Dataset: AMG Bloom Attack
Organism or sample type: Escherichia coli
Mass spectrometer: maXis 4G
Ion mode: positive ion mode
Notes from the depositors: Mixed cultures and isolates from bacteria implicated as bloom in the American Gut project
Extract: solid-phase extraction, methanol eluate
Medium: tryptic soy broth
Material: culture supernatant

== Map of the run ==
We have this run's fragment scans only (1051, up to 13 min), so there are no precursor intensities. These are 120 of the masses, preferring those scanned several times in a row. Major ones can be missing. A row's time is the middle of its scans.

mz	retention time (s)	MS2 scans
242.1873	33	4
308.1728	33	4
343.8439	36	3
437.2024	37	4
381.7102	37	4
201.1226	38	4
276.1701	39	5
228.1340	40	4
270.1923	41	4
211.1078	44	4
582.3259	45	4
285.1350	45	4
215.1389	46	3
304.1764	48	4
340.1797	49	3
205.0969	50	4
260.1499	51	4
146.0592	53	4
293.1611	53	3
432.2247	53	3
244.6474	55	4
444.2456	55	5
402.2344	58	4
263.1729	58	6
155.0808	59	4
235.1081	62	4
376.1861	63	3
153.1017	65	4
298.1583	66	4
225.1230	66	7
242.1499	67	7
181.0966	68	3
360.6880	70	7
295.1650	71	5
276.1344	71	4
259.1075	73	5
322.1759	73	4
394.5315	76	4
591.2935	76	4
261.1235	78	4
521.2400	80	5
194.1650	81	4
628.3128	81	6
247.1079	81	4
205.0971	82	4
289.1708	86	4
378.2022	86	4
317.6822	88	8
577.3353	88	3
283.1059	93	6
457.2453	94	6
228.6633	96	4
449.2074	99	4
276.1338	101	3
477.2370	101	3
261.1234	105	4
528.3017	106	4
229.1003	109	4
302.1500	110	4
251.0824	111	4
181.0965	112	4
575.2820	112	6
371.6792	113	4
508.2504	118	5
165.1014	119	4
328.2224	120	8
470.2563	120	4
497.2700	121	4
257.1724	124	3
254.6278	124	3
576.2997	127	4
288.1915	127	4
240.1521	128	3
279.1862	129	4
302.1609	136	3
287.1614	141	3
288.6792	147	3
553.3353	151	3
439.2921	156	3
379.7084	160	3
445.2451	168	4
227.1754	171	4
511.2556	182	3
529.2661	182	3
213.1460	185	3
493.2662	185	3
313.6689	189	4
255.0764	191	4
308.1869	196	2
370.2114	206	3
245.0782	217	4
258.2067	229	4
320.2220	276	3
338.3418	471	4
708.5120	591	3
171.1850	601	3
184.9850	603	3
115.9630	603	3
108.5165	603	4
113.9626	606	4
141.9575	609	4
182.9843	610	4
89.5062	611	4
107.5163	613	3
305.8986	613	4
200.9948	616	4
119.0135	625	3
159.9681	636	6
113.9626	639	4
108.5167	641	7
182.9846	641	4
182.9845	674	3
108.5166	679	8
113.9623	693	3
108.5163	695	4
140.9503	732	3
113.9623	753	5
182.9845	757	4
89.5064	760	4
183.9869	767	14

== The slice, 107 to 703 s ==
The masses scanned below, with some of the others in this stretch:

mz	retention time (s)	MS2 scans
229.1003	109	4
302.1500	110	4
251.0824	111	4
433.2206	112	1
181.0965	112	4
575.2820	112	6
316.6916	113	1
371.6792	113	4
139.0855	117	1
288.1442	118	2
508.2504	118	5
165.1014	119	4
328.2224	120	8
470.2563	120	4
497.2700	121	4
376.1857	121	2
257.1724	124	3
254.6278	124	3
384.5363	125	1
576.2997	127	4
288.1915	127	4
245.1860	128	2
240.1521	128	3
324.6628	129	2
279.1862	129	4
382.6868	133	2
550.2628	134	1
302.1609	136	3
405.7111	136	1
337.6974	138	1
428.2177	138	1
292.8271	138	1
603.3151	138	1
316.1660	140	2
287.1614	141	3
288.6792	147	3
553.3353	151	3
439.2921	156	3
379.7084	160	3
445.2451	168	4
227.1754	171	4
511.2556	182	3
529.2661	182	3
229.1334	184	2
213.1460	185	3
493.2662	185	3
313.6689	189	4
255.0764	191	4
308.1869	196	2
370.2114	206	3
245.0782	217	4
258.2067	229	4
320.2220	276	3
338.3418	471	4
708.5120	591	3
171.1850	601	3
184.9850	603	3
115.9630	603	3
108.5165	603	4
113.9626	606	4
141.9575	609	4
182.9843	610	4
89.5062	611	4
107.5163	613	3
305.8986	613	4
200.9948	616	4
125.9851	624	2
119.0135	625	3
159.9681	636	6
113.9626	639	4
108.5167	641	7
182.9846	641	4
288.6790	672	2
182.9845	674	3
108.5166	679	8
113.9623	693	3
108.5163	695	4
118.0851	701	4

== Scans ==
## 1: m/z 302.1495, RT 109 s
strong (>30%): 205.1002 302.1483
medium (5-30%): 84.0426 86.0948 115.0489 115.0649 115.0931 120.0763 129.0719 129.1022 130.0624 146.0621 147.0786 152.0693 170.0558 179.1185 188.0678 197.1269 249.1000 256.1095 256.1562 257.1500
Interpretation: Ion formula probably C16H20N3O3+.

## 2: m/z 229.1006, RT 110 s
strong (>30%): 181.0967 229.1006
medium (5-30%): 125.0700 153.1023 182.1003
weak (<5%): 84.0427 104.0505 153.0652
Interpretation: Tentatively cyclo(methionylpropyl), CSCCC1NC(=O)C2CCCN2C1=O or a related isomer (C10H16N2O2S, [M+H]+).
Peak assignments:
  m/z 125.0700 C6H9N2O+
  m/z 153.1023 C8H13N2O+ (loss of C2H4OS)
  m/z 181.0967 C9H13N2O2+ (loss of CH4S)
  m/z 229.1006 C10H17N2O2S+ (precursor)

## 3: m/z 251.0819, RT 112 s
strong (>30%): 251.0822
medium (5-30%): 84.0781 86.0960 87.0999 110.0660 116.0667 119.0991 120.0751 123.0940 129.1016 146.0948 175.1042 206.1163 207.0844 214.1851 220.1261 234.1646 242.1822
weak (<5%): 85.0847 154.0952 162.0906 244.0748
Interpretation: Elutes with scan 2, and the two masses fit one molecule, C10H16N2O2S, as [M+H]+ there and [M+Na]+ here. So this ion is probably C10H16N2NaO2S+.

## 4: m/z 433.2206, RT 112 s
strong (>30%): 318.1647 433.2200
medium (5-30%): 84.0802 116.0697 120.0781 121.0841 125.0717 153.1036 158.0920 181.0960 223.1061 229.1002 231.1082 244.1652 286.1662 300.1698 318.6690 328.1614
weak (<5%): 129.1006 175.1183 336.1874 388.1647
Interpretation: Ion formula probably C20H29N6O5+. A better scan would help confirm this.
Peak assignments:
  m/z 84.0802 C5H10N+
  m/z 116.0697 C5H10NO2+
  m/z 125.0717 C6H9N2O+
  m/z 158.0920 C6H12N3O2+
  m/z 175.1183 C6H15N4O2+
  m/z 181.0960 C9H13N2O2+
  m/z 223.1061 C11H15N2O3+
  m/z 231.1082 C8H15N4O4+
  m/z 244.1652 C11H22N3O3+
  m/z 300.1698 C17H22N3O2+
  m/z 336.1874 C17H26N3O4+ (loss of C3H3N3O)
  m/z 388.1647 C18H22N5O5+ (loss of C2H7N)
  m/z 433.2200 C20H29N6O5+ (precursor)
Candidates for C20H28N6O5 [M+H]+, with the chance of each:
  PyroGlu-Phe-Arg, NC(N)=NCCCC(NC(=O)C(Cc1ccccc1)NC(=O)C1CCC(=O)N1)C(=O)O, p=20%
  none of these, p=80%

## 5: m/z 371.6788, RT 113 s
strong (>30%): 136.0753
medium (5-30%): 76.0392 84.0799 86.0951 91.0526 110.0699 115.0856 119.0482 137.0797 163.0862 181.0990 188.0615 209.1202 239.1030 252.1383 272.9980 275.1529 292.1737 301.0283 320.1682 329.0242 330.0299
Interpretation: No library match. No formula scored well. By mass alone: 115.0856 C5H11N2O+, 86.0951 C5H12N+, 84.0799 C5H10N+, 76.0392 C2H6NO2+.

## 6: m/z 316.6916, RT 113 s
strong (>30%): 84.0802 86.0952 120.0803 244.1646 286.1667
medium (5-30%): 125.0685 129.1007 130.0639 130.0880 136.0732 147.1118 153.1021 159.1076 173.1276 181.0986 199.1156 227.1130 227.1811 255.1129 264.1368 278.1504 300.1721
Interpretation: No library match. No formula scored well. By mass alone: 86.0952 C5H12N+, 84.0802 C5H10N+.

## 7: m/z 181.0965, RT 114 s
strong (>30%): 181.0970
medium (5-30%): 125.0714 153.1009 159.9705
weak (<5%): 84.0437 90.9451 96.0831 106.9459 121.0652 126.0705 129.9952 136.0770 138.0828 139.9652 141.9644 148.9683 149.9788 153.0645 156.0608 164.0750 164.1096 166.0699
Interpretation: Ion formula probably C9H13N2O2+.
Peak assignments:
  m/z 84.0437 C4H6NO+ (loss of C5H7NO)
  m/z 121.0652 C8H9O+ (loss of CH4N2O)
  m/z 125.0714 C6H9N2O+ (loss of C3H4O)
  m/z 136.0770 C8H10NO+ (loss of CH3NO)
  m/z 153.0645 C7H9N2O2+ (loss of C2H4)
  m/z 153.1009 C8H13N2O+ (loss of CO)
  m/z 181.0970 C9H13N2O2+ (precursor)

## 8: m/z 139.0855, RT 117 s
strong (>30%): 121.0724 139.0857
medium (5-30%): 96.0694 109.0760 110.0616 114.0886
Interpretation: Ion formula C7H11N2O+; adduct and structure open. A better scan would help confirm this.

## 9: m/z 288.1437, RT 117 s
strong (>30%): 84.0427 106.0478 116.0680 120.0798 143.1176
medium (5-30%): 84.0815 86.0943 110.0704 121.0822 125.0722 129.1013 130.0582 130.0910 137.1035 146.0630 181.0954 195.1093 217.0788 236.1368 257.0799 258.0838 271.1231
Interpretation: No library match. No formula scored well. By mass alone: 125.0722 C6H9N2O+, 84.0815 C5H10N+.

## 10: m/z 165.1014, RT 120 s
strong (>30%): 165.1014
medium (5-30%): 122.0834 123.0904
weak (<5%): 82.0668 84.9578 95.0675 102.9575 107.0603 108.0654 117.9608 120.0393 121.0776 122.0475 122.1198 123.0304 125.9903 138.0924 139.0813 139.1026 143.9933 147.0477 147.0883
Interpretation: Ion C9H13N2O+, likely [M+H]+ of C9H12N2O; structure open. A better scan would help confirm this.
Peak assignments:
  m/z 107.0603 C6H7N2+ (loss of C3H6O)
  m/z 123.0904 C7H11N2+ (loss of C2H2O)
  m/z 138.0924 C8H12NO+ (loss of HCN)
  m/z 165.1014 C9H13N2O+ (precursor)

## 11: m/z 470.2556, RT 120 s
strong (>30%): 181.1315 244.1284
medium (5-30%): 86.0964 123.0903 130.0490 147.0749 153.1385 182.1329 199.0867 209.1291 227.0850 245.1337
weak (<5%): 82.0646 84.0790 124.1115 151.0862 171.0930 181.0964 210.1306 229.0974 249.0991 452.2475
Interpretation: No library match. No formula scored well. By mass alone: 153.1385 C9H17N2+, 147.0749 C5H11N2O3+, 86.0964 C5H12N+.

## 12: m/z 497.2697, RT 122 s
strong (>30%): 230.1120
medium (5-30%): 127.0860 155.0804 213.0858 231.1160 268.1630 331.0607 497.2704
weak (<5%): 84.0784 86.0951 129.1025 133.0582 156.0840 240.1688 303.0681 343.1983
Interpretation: Tentatively CCC(C)C(NC(=O)C1CCCN1C(=O)CN)C(=O)N1CCCC1C(=O)NC(CC(N)=O)C(=O)O or a related isomer (C22H36N6O7, [M+H]+).
Peak assignments:
  m/z 127.0860 C6H11N2O+
  m/z 155.0804 C7H11N2O2+
  m/z 230.1120 C9H16N3O4+
  m/z 240.1688 C12H22N3O2+
  m/z 303.0681 C8H11N6O7+
  m/z 497.2704 C22H37N6O7+ (precursor)

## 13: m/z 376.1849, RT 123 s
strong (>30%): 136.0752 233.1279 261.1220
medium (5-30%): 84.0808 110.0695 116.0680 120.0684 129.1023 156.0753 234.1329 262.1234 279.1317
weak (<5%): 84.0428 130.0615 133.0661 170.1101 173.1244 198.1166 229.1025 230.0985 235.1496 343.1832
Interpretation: Tentatively Pro-Tyr-Pro, O=C(NC(Cc1ccc(O)cc1)C(=O)N1CCCC1C(=O)O)C1CCCN1 or a related isomer (C19H25N3O5, [M+H]+).
Peak assignments:
  m/z 84.0428 C4H6NO+
  m/z 84.0808 C5H10N+
  m/z 110.0695 C5H8N3+
  m/z 129.1023 C6H13N2O+
  m/z 130.0615 C4H8N3O2+
  m/z 133.0661 C9H9O+
  m/z 136.0752 C8H10NO+
  m/z 156.0753 C6H10N3O2+
  m/z 233.1279 C13H17N2O2+
  m/z 235.1496 C18H19+
  m/z 261.1220 C14H17N2O3+
  m/z 279.1317 C14H19N2O4+ (loss of C5H7NO)
Candidates for C19H25N3O5 [M+H]+, with the chance of each:
  Pro-Tyr-Pro, O=C(NC(Cc1ccc(O)cc1)C(=O)N1CCCC1C(=O)O)C1CCCN1, p=42%
  Tyr-Pro-Pro, NC(Cc1ccc(O)cc1)C(=O)N1CCCC1C(=O)N1CCCC1C(=O)O, p=4%
  none of these, p=54%

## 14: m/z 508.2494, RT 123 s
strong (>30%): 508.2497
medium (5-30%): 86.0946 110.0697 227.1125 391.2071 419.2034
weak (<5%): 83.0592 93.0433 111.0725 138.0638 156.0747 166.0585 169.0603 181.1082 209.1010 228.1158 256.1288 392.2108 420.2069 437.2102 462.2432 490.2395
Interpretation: Ion C22H34N7O7+, likely [M+H]+ of C22H33N7O7; structure open.
Peak assignments:
  m/z 86.0946 C5H12N+
  m/z 110.0697 C5H8N3+
  m/z 391.2071 C18H27N6O4+
  m/z 419.2034 C19H27N6O5+ (loss of C3H7NO2)
  m/z 437.2102 C19H29N6O6+ (loss of C3H5NO)
  m/z 490.2395 C22H32N7O6+ (loss of H2O)
  m/z 508.2497 C22H34N7O7+ (precursor)
Candidates for C22H33N7O7 [M+H]+, with the chance of each:
  CC(C)CC(NC(=O)CNC(=O)C1CCC(=O)N1)C(=O)NC(Cc1cnc[nH]1)C(=O)NC(C)C(=O)O (in silico), p=12%
  CCC(C)C(NC(=O)CNC(=O)C1CCC(=O)N1)C(=O)NC(Cc1cnc[nH]1)C(=O)NC(C)C(=O)O (in silico), p=7%
  none of these, p=81%

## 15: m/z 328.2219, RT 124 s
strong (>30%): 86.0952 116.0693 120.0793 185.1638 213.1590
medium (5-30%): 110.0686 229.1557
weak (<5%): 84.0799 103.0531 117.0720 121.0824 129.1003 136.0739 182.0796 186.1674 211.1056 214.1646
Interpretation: Ion C16H30N3O4+, likely [M+H]+ of C16H29N3O4; structure open.
Peak assignments:
  m/z 86.0952 C5H12N+
  m/z 116.0693 C5H10NO2+
  m/z 120.0793 C8H10N+
  m/z 185.1638 C10H21N2O+
  m/z 213.1590 C11H21N2O2+
  m/z 229.1557 C11H21N2O3+ (loss of C5H9NO)
Candidates for C16H29N3O4 [M+H]+, with the chance of each:
  Val-Leu-Pro, CC(C)CC(NC(=O)C(N)C(C)C)C(=O)N1CCCC1C(=O)O, p=4%
  Leu-Val-Pro, CC(C)CC(N)C(=O)NC(C(=O)N1CCCC1C(=O)O)C(C)C, p=4%
  Val-Ile-Pro, CCC(C)C(NC(=O)C(N)C(C)C)C(=O)N1CCCC1C(=O)O, p=3%
  Ile-Val-Pro, CCC(C)C(N)C(=O)NC(C(=O)N1CCCC1C(=O)O)C(C)C, p=3%
  none of these, p=86%

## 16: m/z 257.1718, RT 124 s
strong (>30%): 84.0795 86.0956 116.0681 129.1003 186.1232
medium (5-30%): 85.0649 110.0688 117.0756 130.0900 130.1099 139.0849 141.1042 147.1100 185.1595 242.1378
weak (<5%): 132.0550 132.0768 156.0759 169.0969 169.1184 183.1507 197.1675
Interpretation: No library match. No formula scored well. By mass alone: 86.0956 C5H12N+, 84.0795 C5H10N+.

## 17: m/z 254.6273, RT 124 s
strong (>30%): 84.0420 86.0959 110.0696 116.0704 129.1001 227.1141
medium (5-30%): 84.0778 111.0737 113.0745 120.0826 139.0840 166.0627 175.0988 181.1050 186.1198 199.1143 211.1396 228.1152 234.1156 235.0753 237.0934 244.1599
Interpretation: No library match. No formula scored well.

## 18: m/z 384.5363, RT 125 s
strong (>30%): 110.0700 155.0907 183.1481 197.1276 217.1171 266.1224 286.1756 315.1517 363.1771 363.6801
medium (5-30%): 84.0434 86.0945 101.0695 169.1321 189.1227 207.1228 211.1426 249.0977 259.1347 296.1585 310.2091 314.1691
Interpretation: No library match. No formula scored well. By mass alone: 101.0695 C4H9N2O+.

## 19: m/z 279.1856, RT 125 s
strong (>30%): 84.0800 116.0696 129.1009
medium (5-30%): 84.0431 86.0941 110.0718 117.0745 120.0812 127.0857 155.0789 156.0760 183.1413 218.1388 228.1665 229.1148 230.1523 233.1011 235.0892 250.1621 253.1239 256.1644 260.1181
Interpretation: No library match. No formula scored well. By mass alone: 120.0812 C8H10N+, 116.0696 C5H10NO2+, 84.0800 C5H10N+.

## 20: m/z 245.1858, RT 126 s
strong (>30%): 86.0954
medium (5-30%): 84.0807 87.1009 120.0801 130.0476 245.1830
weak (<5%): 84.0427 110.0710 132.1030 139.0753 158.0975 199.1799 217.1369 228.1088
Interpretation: Likely H-Ile-Leu-OH, CCC(C)C(N)C(=O)NC(CC(C)C)C(=O)O or a close isomer (C12H24N2O3, [M+H]+). Likely class: Carboxylic acids and derivatives.
Peak assignments:
  m/z 84.0807 C5H10N+
  m/z 86.0954 C5H12N+
  m/z 120.0801 C8H10N+
  m/z 245.1830 C12H25N2O3+ (precursor)

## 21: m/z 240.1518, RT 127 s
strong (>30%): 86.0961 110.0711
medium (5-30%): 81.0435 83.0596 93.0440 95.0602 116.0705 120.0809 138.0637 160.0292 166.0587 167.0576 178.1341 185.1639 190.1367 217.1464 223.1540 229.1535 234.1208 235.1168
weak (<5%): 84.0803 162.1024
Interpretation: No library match. Ranked ion formulas (unconfirmed): C12H22N3S+, score 0.09. By mass alone: 120.0809 C8H10N+, 86.0961 C5H12N+.

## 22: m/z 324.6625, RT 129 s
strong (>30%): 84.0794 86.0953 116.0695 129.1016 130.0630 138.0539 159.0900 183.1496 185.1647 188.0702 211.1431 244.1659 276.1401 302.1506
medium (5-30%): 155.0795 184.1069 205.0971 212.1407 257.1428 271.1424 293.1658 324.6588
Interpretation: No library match. No formula scored well. By mass alone: 116.0695 C5H10NO2+, 86.0953 C5H12N+, 84.0794 C5H10N+.

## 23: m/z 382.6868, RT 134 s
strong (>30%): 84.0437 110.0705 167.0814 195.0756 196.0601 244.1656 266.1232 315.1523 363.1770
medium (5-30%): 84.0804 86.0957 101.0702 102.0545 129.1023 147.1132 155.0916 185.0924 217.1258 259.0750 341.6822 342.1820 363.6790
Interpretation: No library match. No formula scored well. By mass alone: 102.0545 C4H8NO2+, 101.0702 C4H9N2O+, 86.0957 C5H12N+, 84.0804 C5H10N+.

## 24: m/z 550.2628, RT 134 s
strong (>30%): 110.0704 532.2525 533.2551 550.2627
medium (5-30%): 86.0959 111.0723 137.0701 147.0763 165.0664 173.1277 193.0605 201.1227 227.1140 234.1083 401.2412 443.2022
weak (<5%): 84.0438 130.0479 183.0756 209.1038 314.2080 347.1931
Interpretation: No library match. Ranked ion formulas (unconfirmed): C23H40N3O12+, score 0.08. Precursor loses H2O to 532.2525. By mass alone: 86.0959 C5H12N+.

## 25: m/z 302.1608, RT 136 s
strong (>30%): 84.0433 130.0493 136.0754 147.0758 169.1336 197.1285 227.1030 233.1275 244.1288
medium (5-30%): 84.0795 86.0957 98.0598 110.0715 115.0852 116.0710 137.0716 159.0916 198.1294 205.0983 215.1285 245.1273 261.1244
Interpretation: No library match. Ranked ion formulas (unconfirmed): C15H20N5O2+, score 0.48. By mass alone: 116.0710 C5H10NO2+, 115.0852 C5H11N2O+, 86.0957 C5H12N+, 84.0795 C5H10N+.

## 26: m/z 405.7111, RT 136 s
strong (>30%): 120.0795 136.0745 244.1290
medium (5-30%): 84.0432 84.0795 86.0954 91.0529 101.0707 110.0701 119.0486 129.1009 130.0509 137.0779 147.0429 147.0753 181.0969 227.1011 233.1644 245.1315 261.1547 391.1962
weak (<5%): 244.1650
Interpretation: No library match. No formula scored well. By mass alone: 101.0707 C4H9N2O+, 86.0954 C5H12N+, 84.0795 C5H10N+.

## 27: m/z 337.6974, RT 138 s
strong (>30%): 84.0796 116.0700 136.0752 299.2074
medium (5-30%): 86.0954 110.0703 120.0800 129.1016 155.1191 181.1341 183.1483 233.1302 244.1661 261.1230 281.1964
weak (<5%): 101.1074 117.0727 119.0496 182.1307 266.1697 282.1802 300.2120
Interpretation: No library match. No formula scored well. By mass alone: 116.0700 C5H10NO2+, 86.0954 C5H12N+, 84.0796 C5H10N+.

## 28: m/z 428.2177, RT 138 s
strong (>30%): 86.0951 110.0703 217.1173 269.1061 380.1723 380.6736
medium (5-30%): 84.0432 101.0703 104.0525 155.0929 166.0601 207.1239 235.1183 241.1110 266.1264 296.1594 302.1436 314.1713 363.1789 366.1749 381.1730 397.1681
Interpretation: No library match. No formula scored well. By mass alone: 101.0703 C4H9N2O+, 86.0951 C5H12N+.

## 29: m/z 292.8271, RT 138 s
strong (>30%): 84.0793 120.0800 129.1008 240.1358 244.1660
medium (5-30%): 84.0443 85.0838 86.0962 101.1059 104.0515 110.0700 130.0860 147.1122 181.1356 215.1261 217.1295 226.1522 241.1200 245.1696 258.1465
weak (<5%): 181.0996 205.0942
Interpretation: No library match. No formula scored well. By mass alone: 86.0962 C5H12N+, 84.0793 C5H10N+, 84.0443 C4H6NO+.

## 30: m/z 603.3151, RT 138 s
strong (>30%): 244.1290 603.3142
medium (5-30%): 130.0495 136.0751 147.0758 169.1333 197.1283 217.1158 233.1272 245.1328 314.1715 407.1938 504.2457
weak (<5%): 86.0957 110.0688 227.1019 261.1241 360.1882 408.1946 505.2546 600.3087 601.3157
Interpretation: Likely CC(C)C(N)C(=O)N1CCCC1C(=O)NC(Cc1ccc(O)cc1)C(=O)N1CCCC1C(=O)NC(CCC(N)=O)C(=O)O or a close isomer (C29H42N6O8, [M+H]+). Likely class: Polypeptides.
Peak assignments:
  m/z 86.0957 C5H12N+
  m/z 130.0495 C5H8NO3+
  m/z 136.0751 C8H10NO+
  m/z 147.0758 C5H11N2O3+
  m/z 169.1333 C9H17N2O+
  m/z 197.1283 C10H17N2O2+
  m/z 233.1272 C13H17N2O2+
  m/z 244.1290 C10H18N3O4+
  m/z 504.2457 C24H34N5O7+ (loss of C5H9NO)
  m/z 603.3142 C29H43N6O8+ (precursor)

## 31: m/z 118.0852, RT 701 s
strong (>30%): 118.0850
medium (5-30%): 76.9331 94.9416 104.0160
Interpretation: Ion formula C5H12NO2+; adduct and structure open. A better scan would help confirm this.

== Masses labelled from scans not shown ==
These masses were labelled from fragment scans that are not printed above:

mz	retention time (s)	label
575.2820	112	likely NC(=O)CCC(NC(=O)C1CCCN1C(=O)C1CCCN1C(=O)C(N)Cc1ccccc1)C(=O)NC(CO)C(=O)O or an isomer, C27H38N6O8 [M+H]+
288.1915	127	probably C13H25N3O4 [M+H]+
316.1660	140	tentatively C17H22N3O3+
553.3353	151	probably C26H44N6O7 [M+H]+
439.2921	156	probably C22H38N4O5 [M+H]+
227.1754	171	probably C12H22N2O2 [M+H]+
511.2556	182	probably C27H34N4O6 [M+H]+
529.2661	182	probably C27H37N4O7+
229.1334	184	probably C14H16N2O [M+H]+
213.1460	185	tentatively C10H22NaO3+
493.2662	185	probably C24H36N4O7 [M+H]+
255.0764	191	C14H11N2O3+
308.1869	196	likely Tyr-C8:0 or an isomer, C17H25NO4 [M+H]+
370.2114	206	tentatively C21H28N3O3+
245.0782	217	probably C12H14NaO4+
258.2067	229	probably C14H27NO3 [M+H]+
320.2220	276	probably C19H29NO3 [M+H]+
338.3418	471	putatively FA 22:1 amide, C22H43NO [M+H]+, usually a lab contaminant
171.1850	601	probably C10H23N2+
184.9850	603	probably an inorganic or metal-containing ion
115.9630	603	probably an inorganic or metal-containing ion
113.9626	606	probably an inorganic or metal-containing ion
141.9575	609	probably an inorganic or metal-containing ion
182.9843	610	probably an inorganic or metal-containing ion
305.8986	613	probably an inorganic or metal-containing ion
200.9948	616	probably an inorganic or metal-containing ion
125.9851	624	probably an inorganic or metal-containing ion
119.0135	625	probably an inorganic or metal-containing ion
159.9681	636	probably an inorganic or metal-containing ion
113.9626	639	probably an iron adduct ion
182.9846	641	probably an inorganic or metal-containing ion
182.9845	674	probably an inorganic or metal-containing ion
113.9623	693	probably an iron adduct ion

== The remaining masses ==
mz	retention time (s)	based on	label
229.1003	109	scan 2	tentatively cyclo(methionylpropyl) or an isomer, C10H16N2O2S [M+H]+
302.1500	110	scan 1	tentatively C16H20N3O3+
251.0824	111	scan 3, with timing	probably [M+Na]+ of the molecule that gives 229.1003 (tentatively cyclo(methionylpropyl) or an isomer)
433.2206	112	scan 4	tentatively C20H29N6O5+
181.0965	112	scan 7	tentatively C9H13N2O2+
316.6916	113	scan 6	no label
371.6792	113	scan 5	no label
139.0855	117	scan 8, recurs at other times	probably C7H11N2O+ (perhaps background, or a peak's tail)
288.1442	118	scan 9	no label
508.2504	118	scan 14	probably C22H33N7O7 [M+H]+
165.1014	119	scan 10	probably C9H12N2O [M+H]+
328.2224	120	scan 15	probably C16H29N3O4 [M+H]+
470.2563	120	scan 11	no label
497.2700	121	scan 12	tentatively CCC(C)C(NC(=O)C1CCCN1C(=O)CN)C(=O)N1CCCC1C(=O)NC(CC(N)=O)C(=O)O or an isomer, C22H36N6O7 [M+H]+
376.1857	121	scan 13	tentatively Pro-Tyr-Pro or an isomer, C19H25N3O5 [M+H]+
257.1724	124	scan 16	no label
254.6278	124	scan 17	no label
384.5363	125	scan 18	no label
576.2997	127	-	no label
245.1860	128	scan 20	likely H-Ile-Leu-OH or an isomer, C12H24N2O3 [M+H]+
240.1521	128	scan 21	no label
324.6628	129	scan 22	no label
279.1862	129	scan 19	no label
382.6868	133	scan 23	no label
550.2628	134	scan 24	no label
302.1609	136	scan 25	no label
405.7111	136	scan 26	no label
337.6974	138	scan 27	no label
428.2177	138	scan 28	no label
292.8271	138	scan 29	no label
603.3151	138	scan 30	likely CC(C)C(N)C(=O)N1CCCC1C(=O)NC(Cc1ccc(O)cc1)C(=O)N1CCCC1C(=O)NC(CCC(N)=O)C(=O)O or an isomer, C29H42N6O8 [M+H]+
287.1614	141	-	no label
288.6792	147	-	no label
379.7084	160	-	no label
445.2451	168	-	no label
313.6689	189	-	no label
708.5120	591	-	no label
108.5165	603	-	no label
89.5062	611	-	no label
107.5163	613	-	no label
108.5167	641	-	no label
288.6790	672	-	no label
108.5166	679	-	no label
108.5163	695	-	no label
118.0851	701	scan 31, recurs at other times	probably C5H12NO2+ (perhaps background, or a peak's tail)

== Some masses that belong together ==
- At 109 s, 2 masses probably come from one molecule, tentatively cyclo(methionylpropyl) or an isomer (C10H16N2O2S): 229.1003 [M+H]+ and 251.0824 [M+Na]+.